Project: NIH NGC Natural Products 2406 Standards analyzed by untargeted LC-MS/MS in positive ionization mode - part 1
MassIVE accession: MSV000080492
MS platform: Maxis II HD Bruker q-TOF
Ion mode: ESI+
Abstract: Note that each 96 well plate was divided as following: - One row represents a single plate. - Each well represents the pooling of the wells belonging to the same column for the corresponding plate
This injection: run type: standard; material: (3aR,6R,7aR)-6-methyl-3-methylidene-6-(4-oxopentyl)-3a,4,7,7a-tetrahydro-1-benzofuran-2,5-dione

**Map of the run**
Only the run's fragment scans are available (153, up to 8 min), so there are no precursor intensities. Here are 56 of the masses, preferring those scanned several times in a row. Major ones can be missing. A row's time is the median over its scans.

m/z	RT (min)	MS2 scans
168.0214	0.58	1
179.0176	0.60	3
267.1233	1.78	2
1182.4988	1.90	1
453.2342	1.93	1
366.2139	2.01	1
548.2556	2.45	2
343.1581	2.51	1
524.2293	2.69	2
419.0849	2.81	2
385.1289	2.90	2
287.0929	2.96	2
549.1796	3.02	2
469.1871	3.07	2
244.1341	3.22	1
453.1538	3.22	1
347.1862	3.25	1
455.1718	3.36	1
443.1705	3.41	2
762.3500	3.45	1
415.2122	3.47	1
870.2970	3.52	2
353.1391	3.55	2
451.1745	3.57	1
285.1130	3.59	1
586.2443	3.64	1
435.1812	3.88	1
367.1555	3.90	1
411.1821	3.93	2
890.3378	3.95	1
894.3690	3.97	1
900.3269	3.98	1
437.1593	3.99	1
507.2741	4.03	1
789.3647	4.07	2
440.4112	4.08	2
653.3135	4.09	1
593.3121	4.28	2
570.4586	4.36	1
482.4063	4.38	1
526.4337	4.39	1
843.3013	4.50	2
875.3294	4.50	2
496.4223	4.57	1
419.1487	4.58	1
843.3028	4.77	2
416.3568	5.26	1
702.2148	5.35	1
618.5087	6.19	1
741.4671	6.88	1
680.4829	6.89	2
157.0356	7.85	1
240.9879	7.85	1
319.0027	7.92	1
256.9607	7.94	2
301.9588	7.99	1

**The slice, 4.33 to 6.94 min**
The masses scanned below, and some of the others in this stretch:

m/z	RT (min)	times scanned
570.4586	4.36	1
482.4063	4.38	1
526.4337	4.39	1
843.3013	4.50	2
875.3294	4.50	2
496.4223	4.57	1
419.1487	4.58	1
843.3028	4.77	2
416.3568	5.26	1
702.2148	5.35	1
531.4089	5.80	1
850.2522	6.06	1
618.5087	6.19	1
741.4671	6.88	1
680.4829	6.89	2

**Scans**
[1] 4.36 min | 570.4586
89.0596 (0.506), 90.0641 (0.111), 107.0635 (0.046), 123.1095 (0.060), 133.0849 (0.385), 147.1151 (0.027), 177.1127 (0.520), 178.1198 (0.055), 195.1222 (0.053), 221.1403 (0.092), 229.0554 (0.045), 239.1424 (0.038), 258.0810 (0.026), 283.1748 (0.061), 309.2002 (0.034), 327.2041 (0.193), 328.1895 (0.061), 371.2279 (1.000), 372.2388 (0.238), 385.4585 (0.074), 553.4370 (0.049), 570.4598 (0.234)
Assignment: Ion C29H64NO9+, likely [M+NH4]+ of C29H60O9; structure open.
Structure candidates for C29H60O9 [M+NH4]+, most likely first: CCCCCCCCCCCC(C)OCCOCCOCCOCCOCCOCCOCCOCCO (23%); CCCCCCCCCCCCCOCCOCCOCCOCCOCCOCCOCCOCCO (6%); CCCCCCC(CCCCCC)OCCOCCOCCOCCOCCOCCOCCOCCO (in silico) (3%); not listed (68%)
Fragment ions: 89.0596: C4H9O2+; 133.0849: C6H13O3+; 177.1127: C8H17O4+; 195.1222: C8H19O5+; 221.1403: C10H21O5+; 229.0554: C6H13O9+; 283.1748: C12H27O7+; 327.2041: C14H31O8+; 371.2279: C16H35O9+; 553.4370: C29H61O9+; 570.4598: C29H64NO9+ precursor

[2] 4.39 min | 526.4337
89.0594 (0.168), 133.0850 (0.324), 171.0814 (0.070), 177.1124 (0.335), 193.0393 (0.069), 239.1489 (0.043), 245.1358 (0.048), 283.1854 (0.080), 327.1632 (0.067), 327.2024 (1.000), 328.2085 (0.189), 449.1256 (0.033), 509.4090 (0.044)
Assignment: Ion C27H60NO8+, likely [M+NH4]+ of C27H56O8; structure open.
Structure candidates for C27H56O8 [M+NH4]+, most likely first: CCCCCCCCCCCCCOCCOCCOCCOCCOCCOCCOCCO (19%); CCCCCCCCCCCC(C)OCCOCCOCCOCCOCCOCCOCCO (in silico) (10%); not listed (71%)
Fragment ions: 171.0814: C12H11O+; 239.1489: C10H23O6+; 245.1358: C12H21O5+; 327.2024: C14H31O8+; 509.4090: C27H57O8+

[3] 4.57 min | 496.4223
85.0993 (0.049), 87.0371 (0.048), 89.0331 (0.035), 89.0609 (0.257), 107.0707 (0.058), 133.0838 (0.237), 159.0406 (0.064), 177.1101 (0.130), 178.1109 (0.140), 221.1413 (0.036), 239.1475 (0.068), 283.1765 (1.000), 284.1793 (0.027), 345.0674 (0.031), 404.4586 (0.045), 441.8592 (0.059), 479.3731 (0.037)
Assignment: Ion C26H58NO7+, likely [M+NH4]+ of C26H54O7; structure open.
Fragment ions: 85.0993: C6H13+; 107.0707: C4H11O3+; 239.1475: C10H23O6+; 283.1765: C12H27O7+

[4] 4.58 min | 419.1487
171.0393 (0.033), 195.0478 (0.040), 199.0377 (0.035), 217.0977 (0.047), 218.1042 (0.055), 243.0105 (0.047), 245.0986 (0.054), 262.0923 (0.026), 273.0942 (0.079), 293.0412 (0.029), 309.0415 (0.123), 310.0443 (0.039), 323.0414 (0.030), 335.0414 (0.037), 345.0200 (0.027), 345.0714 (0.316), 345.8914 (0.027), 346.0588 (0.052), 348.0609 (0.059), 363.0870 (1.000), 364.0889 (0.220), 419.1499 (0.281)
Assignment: Ion C25H23O6+, likely [M+H]+ of C25H22O6; structure open.
Fragment ions: 245.0986: C18H13O+; 273.0942: C19H13O2+; 309.0415: C17H9O6+; 363.0870: C21H15O6+; 419.1499: C25H23O6+ precursor

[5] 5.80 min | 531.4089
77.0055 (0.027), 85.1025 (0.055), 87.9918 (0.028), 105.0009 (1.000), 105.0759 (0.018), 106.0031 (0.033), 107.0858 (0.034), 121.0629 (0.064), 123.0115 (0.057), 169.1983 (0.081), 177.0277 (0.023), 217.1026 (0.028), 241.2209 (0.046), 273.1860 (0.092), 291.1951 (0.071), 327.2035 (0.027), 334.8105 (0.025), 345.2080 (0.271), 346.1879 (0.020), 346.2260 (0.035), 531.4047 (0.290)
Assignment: Ion C30H59O5S+, likely [M+H]+ of C30H58O5S; structure open. Likely class: Carboxylic acids and derivatives.
Structure candidates for C30H58O5S [M+H]+, most likely first: Didodecyl 3,3'-sulphinylbispropionate, CCCCCCCCCCCCOC(=O)CC[S+]([O-])CCC(=O)OCCCCCCCCCCCC (44%); CCCCCCCCCCCCOC(=O)CCSCCC(=O)OCCCCCCC(O)CCCCC (4%); CCCCCCCCCCCCOC(=O)CCSCC(O)C(=O)OCCCCCCCCCCCC (3%); CCCCCCCCCCCCOC(=O)CCSCCC(=O)OCCCCCCCCCCCCO (in silico) (3%); not listed (46%)
Fragment ions: 85.1025: C6H13+; 105.0009: C3H5O2S+; 121.0629: C8H9O+; 123.0115: C3H7O3S+; 291.1951: C18H27O3+; 345.2080: C18H33O4S+; 531.4047: C30H59O5S+ precursor

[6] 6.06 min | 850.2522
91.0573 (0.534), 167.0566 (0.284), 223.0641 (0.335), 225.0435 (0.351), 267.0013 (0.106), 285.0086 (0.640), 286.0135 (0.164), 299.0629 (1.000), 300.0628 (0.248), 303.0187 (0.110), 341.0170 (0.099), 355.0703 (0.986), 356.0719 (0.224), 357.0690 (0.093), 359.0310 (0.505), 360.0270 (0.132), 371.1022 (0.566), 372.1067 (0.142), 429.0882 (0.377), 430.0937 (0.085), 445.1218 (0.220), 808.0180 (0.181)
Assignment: Likely siloxane background ion.

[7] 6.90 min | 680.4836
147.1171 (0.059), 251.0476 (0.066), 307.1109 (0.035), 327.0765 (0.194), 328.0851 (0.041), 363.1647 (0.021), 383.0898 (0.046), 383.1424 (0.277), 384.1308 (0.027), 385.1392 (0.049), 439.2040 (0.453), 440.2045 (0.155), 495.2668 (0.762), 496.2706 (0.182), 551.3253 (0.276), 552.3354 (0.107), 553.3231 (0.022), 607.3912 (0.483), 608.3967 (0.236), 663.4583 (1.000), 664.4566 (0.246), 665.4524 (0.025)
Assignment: The ion is C42H67NO4P+. Likely class: Organic phosphoric acids and derivatives.
Fragment ions: 147.1171: C11H15+; 327.0765: C18H16O4P+; 383.1424: C22H24O4P+; 439.2040: C26H32O4P+; 495.2668: C30H40O4P+; 551.3253: C34H48O4P+; 607.3912: C38H56O4P+; 663.4583: C42H64O4P+; 664.4566: C41H63NO4P+

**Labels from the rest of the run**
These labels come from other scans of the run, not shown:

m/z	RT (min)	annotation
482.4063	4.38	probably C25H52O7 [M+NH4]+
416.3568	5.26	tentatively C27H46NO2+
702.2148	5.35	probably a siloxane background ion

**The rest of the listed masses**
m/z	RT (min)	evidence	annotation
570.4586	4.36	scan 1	probably C29H60O9 [M+NH4]+
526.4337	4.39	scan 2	probably C27H56O8 [M+NH4]+
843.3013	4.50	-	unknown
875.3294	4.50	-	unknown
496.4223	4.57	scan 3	probably C26H54O7 [M+NH4]+
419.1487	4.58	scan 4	probably C25H22O6 [M+H]+
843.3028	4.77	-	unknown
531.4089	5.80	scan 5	probably C30H58O5S [M+H]+
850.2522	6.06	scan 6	probably a siloxane background ion
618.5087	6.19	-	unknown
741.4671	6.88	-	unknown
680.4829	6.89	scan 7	C42H67NO4P+